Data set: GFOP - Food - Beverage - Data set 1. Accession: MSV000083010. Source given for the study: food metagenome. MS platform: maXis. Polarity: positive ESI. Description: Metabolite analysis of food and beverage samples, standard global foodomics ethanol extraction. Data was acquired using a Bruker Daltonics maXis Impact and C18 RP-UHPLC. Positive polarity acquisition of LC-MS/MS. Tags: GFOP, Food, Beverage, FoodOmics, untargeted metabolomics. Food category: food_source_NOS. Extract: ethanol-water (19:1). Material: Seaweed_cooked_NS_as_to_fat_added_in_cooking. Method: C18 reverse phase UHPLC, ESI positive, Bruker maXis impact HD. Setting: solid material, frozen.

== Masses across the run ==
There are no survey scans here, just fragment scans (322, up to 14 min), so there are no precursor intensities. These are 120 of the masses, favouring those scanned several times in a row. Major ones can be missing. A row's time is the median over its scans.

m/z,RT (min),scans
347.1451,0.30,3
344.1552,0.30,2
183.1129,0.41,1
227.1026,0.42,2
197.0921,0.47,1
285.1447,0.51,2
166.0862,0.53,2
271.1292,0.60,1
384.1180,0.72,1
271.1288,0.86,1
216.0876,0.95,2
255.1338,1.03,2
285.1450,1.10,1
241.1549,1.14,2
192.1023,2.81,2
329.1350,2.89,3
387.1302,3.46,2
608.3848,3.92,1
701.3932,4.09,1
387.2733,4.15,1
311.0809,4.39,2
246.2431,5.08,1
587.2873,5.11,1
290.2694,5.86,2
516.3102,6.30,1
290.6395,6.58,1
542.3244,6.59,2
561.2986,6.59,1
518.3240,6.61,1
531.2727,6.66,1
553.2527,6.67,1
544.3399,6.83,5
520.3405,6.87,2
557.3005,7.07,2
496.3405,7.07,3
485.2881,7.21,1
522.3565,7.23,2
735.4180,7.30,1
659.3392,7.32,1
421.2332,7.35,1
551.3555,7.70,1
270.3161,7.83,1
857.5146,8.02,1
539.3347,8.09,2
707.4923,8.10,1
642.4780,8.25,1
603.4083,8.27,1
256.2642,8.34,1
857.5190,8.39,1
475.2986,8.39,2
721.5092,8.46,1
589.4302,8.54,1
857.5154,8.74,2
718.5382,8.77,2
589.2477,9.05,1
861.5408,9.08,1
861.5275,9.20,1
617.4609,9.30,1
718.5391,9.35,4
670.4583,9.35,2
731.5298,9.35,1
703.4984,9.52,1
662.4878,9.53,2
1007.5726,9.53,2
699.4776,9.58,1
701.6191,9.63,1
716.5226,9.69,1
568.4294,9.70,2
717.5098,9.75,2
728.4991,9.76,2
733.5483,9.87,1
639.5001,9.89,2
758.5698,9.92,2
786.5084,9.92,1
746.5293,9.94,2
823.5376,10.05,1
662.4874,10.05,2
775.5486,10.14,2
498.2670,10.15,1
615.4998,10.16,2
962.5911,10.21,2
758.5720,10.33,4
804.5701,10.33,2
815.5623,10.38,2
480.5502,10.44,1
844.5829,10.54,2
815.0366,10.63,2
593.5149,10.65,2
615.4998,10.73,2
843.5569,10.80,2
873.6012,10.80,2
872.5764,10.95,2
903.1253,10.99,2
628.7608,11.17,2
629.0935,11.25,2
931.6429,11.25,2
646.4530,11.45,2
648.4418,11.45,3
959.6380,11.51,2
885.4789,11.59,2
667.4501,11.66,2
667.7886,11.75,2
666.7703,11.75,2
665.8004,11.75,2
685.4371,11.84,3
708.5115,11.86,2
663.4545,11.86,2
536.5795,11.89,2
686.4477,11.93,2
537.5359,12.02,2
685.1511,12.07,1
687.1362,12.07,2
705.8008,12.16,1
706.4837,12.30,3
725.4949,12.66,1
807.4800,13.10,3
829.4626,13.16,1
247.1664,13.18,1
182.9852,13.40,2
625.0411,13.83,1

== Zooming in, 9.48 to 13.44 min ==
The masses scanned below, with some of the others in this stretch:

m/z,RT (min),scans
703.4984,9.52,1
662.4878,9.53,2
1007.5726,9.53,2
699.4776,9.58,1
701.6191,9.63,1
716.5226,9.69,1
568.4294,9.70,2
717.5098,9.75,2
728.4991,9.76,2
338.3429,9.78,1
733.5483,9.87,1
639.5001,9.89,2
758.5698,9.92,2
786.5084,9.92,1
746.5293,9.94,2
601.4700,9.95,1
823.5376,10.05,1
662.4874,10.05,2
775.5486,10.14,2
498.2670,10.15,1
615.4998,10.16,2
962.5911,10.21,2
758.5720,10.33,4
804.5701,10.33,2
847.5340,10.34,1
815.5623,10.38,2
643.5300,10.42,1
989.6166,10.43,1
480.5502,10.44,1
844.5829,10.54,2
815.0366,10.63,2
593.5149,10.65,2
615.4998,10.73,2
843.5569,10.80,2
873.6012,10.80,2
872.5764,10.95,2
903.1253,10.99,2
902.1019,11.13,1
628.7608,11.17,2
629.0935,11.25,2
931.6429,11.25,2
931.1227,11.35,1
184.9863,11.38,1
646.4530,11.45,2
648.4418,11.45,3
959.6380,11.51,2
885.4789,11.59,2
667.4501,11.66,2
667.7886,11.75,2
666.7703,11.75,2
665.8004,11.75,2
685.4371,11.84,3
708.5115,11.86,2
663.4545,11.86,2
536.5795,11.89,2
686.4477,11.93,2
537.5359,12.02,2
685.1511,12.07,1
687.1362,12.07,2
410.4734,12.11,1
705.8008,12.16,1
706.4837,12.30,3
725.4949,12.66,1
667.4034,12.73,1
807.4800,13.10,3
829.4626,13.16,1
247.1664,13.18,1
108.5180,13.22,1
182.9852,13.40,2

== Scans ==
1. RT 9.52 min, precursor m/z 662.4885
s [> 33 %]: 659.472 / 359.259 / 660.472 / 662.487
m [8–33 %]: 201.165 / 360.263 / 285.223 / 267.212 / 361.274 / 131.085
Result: Low-mass fragments fit 131.085 C10H11+.

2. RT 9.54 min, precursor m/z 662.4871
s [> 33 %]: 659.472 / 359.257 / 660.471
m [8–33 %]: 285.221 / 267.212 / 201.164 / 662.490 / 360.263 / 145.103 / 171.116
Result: Low-mass fragments fit 171.116 C13H15+.

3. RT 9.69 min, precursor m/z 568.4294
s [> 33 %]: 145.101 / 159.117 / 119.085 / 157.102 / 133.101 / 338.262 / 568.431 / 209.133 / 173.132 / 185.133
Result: Low-mass fragments fit 159.117 C12H15+, 145.101 C11H13+, 133.101 C10H13+, 119.085 C9H11+.

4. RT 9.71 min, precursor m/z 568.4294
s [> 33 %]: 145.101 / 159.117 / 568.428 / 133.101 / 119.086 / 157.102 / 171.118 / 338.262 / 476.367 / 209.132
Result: Low-mass fragments fit 171.118 C13H15+, 159.117 C12H15+, 157.102 C12H13+, 145.101 C11H13+, 133.101 C10H13+, 119.086 C9H11+.

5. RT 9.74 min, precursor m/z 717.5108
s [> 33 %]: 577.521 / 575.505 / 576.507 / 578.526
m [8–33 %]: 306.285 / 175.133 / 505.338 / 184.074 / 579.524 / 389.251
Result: Ion formula probably C39H74O9P+. This scan alone may not settle the call.
Structure candidates for C39H73O9P [M+H]+, most likely first: Phosphatidyl ethanol, CCCCCCC=CCCCCCCCC(=O)OC(COC(=O)CCCCCCCC=CCCCCCCCC)COP(=O)(O)OCCO: 19% | CCCCCCC=CCCCCCCCCCC(=O)OC(COC(=O)CCCCCCCC=CCCCCCC)COP(=O)(O)OCCO: 17% | other: 64%
Annotated peaks: m/z 577.521 C37H69O4+ | m/z 575.505 C37H67O4+ | m/z 175.133 C9H19O3+

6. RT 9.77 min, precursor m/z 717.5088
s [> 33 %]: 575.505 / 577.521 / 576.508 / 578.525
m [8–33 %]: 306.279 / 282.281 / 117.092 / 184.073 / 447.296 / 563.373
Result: Ion formula probably C39H74O9P+. This scan alone may not settle the call.
Structure candidates for C39H73O9P [M+H]+, most likely first: Phosphatidyl ethanol, CCCCCCC=CCCCCCCCC(=O)OC(COC(=O)CCCCCCCC=CCCCCCCCC)COP(=O)(O)OCCO: 19% | CCCCCCC=CCCCCCCCCCC(=O)OC(COC(=O)CCCCCCCC=CCCCCCC)COP(=O)(O)OCCO: 17% | other: 64%
Annotated peaks: m/z 577.521 C37H69O4+ | m/z 575.505 C37H67O4+ | m/z 563.373 C29H56O8P+ | m/z 117.092 C6H13O2+

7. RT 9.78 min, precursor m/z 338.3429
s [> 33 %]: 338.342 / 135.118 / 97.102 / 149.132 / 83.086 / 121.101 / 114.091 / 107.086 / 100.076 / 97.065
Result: Likely formula C22H43NO ([M+H]+, ion C22H44NO+). Likely class: Fatty Acyls.
Annotated peaks: m/z 338.342 C22H44NO+ (precursor) | m/z 149.132 C11H17+ | m/z 135.118 C10H15+ | m/z 121.101 C9H13+ | m/z 114.091 C6H12NO+ | m/z 107.086 C8H11+ | m/z 100.076 C5H10NO+ | m/z 97.102 C7H13+ | m/z 97.065 C6H9O+ | m/z 83.086 C6H11+

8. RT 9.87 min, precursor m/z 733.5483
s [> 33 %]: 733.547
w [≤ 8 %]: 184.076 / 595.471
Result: Ion formula probably C39H78N2O8P+.
Annotated peaks: m/z 733.547 C39H78N2O8P+ (precursor) | m/z 184.076 C12H10NO+

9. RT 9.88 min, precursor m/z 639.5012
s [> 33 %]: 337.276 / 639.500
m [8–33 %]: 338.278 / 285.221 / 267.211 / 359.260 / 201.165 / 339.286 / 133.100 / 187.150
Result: No annotation.

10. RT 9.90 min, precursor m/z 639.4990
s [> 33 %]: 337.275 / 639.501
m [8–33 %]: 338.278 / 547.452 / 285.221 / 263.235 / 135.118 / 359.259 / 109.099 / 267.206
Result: Likely formula C41H66O5 ([M+H]+, ion C41H67O5+). Likely class: Glycerolipids.
Annotated peaks: m/z 639.501 C41H67O5+ (precursor) | m/z 547.452 C38H59O2+ (loss of C3H8O3) | m/z 359.259 C23H35O3+ | m/z 337.275 C21H37O3+ | m/z 285.221 C20H29O+

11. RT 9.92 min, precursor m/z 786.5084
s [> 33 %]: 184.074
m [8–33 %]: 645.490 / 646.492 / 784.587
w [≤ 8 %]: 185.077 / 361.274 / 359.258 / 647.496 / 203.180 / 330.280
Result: The ion is C45H73NO8P+.
Annotated peaks: m/z 645.490 C43H65O4+ | m/z 361.274 C23H37O3+ | m/z 359.258 C23H35O3+ | m/z 184.074 C5H15NO4P+

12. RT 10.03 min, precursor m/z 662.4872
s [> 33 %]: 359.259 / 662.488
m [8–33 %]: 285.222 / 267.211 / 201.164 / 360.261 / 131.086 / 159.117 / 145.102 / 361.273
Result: Low-mass fragments fit 159.117 C12H15+, 145.102 C11H13+, 131.086 C10H11+.

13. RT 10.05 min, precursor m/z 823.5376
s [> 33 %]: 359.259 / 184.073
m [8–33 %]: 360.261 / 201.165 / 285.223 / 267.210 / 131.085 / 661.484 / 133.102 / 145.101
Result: Mass differences fit C6H10O5 to 661.484. Low-mass fragments fit 145.101 C11H13+, 133.102 C10H13+, 131.085 C10H11+.

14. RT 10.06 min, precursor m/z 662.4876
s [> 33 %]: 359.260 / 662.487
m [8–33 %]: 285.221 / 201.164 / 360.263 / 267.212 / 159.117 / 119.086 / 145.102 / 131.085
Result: Low-mass fragments fit 159.117 C12H15+, 145.102 C11H13+, 131.085 C10H11+, 119.086 C9H11+.

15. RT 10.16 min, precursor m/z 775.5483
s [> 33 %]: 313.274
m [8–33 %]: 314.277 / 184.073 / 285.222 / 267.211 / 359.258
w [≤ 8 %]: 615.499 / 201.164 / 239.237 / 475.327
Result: Likely formula C42H79O10P ([M+H]+, ion C42H80O10P+). Likely class: Glycerophospholipids. This scan alone may not settle the call.
Annotated peaks: m/z 615.499 C39H67O5+ | m/z 359.258 C23H35O3+ | m/z 313.274 C19H37O3+ | m/z 285.222 C20H29O+ | m/z 267.211 C20H27+ | m/z 239.237 C16H31O+ | m/z 201.164 C15H21+

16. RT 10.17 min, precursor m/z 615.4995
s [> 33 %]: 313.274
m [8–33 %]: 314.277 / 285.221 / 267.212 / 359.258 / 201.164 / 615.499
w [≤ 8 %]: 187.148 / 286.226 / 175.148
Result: Likely formula C39H66O5 ([M+H]+, ion C39H67O5+). Likely class: Glycerolipids.
Annotated peaks: m/z 615.499 C39H67O5+ (precursor) | m/z 359.258 C23H35O3+ | m/z 313.274 C19H37O3+ | m/z 285.221 C20H29O+ | m/z 267.212 C20H27+ | m/z 201.164 C15H21+ | m/z 187.148 C14H19+

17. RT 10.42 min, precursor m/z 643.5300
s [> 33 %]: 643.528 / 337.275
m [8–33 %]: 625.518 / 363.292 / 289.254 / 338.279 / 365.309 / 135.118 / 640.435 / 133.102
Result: Likely formula C41H70O5 ([M+H]+, ion C41H71O5+).

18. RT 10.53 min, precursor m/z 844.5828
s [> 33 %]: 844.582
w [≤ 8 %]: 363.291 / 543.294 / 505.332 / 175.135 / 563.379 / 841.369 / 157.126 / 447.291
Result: Ion formula probably C49H83NO8P+. This scan alone may not settle the call.

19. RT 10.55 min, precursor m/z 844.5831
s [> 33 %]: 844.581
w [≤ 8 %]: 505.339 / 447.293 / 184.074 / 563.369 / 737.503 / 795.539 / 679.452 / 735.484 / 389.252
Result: Ion formula probably C49H83NO8P+. This scan alone may not settle the call.

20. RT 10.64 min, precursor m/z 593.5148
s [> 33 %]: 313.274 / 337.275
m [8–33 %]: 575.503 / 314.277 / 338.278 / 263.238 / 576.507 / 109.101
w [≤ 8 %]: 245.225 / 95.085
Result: Ion formula probably C37H69O5+.
Annotated peaks: m/z 575.503 C37H67O4+ (loss of H2O) | m/z 337.275 C21H37O3+ | m/z 313.274 C19H37O3+ | m/z 263.238 C18H31O+ | m/z 109.101 C8H13+ | m/z 95.085 C7H11+

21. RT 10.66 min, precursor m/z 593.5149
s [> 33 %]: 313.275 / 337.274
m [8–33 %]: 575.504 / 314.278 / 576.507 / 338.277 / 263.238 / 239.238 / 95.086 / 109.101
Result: Ion formula probably C37H69O5+.
Annotated peaks: m/z 575.504 C37H67O4+ (loss of H2O) | m/z 337.274 C21H37O3+ | m/z 313.275 C19H37O3+ | m/z 263.238 C18H31O+ | m/z 239.238 C16H31O+ | m/z 109.101 C8H13+ | m/z 95.086 C7H11+

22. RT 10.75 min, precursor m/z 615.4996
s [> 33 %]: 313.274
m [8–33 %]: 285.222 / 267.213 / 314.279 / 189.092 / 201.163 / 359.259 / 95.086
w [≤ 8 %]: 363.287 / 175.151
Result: Likely formula C39H66O5 ([M+H]+, ion C39H67O5+).
Annotated peaks: m/z 359.259 C23H35O3+ | m/z 313.274 C19H37O3+ | m/z 285.222 C20H29O+ | m/z 95.086 C7H11+

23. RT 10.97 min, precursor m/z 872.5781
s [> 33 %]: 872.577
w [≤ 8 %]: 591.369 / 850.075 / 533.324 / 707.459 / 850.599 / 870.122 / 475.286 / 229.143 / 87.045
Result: Ion formula probably C50H83NO9P+. This scan alone may not settle the call.
Annotated peaks: m/z 872.577 C50H83NO9P+ (precursor) | m/z 591.369 C37H51O6+ | m/z 533.324 C27H50O8P+ | m/z 475.286 C31H39O4+ | m/z 229.143 C12H21O4+ | m/z 87.045 C4H7O2+

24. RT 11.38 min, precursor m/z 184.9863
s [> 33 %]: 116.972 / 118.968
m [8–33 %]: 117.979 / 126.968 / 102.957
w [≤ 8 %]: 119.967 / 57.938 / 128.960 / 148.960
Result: Likely inorganic or metal-containing ion.

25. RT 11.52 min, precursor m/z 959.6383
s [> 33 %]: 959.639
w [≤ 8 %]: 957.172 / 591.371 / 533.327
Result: Ion formula probably C60H88NaO8+.
Annotated peaks: m/z 959.639 C60H88NaO8+ (precursor) | m/z 591.371 C37H51O6+ | m/z 533.327 C34H45O5+

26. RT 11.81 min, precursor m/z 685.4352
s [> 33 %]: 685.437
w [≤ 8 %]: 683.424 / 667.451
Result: The ion is C42H63NaO4P+. Another ion of the same compound would help confirm this.

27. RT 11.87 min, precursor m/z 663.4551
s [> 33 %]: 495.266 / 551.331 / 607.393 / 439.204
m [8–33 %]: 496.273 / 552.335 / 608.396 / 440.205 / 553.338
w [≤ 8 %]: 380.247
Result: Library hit: Tris(2,4-di-tert-butylphenyl)phosphate; C42H63O4P; [M+H]+; CC(C)(C)c1ccc(OP(=O)(Oc2ccc(C(C)(C)C)cc2C(C)(C)C)Oc2ccc(C(C)(C)C)cc2C(C)(C)C)c(C(C)(C)C)c1. Compound class: Organic acids and derivatives > Organic phosphoric acids and derivatives.
Annotated peaks: m/z 607.393 C38H56O4P+ (loss of C4H8) | m/z 551.331 C34H48O4P+ | m/z 496.273 C30H41O4P+• | m/z 495.266 C30H40O4P+ | m/z 439.204 C26H32O4P+

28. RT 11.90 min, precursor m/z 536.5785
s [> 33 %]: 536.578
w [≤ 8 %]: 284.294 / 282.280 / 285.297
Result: [M+H]+ of C36H73NO; a weak lead is N-octadecyloctadecanamide, CCCCCCCCCCCCCCCCCCNC(=O)CCCCCCCCCCCCCCCCC or something close to it.
Annotated peaks: m/z 536.578 C36H74NO+ (precursor) | m/z 284.294 C18H38NO+ | m/z 282.280 C18H36NO+

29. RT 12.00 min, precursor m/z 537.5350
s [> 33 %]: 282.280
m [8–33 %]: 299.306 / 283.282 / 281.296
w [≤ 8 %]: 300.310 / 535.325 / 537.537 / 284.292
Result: [M+H]+ of C34H68N2O2; a weak lead is N-[2-(hexadecanoylamino)ethyl]hexadecanamide, CCCCCCCCCCCCCCCC(=O)NCCNC(=O)CCCCCCCCCCCCCCC or something close to it. Likely class: Fatty Acyls.
Annotated peaks: m/z 537.537 C34H69N2O2+ (precursor) | m/z 299.306 C18H39N2O+ | m/z 282.280 C18H36NO+ | m/z 281.296 C18H37N2+

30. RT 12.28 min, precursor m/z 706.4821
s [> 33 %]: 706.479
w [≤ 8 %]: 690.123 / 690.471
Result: Ion formula probably C37H71NO9P+. What was isolated is the M+2 isotope of that ion.

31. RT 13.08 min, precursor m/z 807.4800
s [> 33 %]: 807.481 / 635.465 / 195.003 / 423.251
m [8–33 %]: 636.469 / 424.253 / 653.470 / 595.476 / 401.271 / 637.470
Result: Ion formula probably C42H73NaO11P+.
Annotated peaks: m/z 807.481 C42H73NaO11P+ (precursor) | m/z 401.271 C25H37O4+ | m/z 195.003 C3H9NaO6P+

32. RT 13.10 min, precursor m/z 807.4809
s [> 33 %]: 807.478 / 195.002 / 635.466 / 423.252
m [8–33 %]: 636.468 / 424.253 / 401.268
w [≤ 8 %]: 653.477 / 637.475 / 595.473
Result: Ion formula probably C42H73NaO11P+.
Annotated peaks: m/z 807.478 C42H73NaO11P+ (precursor) | m/z 195.002 C3H9NaO6P+

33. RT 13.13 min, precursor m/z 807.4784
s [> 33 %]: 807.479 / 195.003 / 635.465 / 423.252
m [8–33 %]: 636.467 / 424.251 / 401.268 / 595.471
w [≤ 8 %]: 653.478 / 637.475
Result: Ion formula probably C42H73NaO11P+.
Annotated peaks: m/z 807.479 C42H73NaO11P+ (precursor) | m/z 195.003 C3H9NaO6P+

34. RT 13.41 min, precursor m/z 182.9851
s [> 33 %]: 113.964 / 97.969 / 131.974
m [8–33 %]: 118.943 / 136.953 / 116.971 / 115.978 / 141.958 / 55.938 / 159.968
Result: Likely inorganic or metal-containing ion.

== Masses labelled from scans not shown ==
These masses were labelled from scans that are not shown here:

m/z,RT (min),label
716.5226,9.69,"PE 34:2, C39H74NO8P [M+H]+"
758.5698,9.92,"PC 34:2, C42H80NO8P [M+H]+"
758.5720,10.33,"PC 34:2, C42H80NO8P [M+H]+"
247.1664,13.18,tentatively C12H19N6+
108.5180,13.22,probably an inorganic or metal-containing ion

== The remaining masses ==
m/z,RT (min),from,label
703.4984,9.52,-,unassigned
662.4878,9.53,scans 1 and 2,unassigned
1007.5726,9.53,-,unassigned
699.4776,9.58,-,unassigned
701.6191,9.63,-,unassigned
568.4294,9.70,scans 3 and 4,unassigned
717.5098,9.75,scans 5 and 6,tentatively C39H74O9P+
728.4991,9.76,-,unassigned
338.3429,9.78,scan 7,probably C22H43NO [M+H]+
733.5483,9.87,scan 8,tentatively C39H78N2O8P+
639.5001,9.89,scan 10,probably C41H66O5 [M+H]+
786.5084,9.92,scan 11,C45H73NO8P+
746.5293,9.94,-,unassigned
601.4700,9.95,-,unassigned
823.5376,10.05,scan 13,unassigned
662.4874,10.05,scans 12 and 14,unassigned
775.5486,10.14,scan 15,probably C42H79O10P [M+H]+
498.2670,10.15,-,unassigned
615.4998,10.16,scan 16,probably C39H66O5 [M+H]+
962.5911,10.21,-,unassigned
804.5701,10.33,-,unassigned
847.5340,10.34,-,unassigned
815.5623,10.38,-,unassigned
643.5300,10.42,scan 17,probably C41H70O5 [M+H]+
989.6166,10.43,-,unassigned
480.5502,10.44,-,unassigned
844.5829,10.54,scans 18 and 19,tentatively C49H83NO8P+
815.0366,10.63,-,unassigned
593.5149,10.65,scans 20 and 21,tentatively C37H69O5+
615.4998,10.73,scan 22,probably C39H66O5 [M+H]+
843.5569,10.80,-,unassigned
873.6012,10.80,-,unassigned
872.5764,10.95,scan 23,tentatively C50H83NO9P+
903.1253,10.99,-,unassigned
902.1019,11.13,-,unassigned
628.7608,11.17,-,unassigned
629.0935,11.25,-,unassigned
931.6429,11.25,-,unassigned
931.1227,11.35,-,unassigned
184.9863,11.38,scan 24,probably an inorganic or metal-containing ion
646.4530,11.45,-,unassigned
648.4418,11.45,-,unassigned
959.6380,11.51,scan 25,tentatively C60H88NaO8+
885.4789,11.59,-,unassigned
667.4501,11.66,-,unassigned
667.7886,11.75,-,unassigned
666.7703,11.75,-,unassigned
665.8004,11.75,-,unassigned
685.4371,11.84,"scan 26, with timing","probably [M+Na]+ of the molecule that gives 663.4545 (putatively Tris(2,4-di-tert-butylphenyl)phosphate), usually a lab contaminant"
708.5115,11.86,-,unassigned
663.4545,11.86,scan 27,"putatively Tris(2,4-di-tert-butylphenyl)phosphate, C42H63O4P [M+H]+, usually a lab contaminant"
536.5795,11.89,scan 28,"tentatively N-octadecyloctadecanamide or an isomer, C36H73NO [M+H]+, usually a lab contaminant"
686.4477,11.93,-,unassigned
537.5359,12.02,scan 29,"tentatively N-[2-(hexadecanoylamino)ethyl]hexadecanamide or an isomer, C34H68N2O2 [M+H]+, usually a lab contaminant"
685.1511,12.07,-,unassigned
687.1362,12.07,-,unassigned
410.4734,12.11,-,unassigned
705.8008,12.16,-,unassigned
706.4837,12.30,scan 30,perhaps an isotope peak of C37H71NO9P+
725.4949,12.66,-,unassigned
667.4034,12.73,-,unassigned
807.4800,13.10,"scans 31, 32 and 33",tentatively C42H73NaO11P+
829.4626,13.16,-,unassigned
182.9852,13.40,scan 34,probably an inorganic or metal-containing ion

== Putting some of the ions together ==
- At 11.86 min, 2 masses probably come from one molecule, putatively Tris(2,4-di-tert-butylphenyl)phosphate (C42H63O4P), usually a lab contaminant: 663.4545 [M+H]+ and 685.4371 [M+Na]+.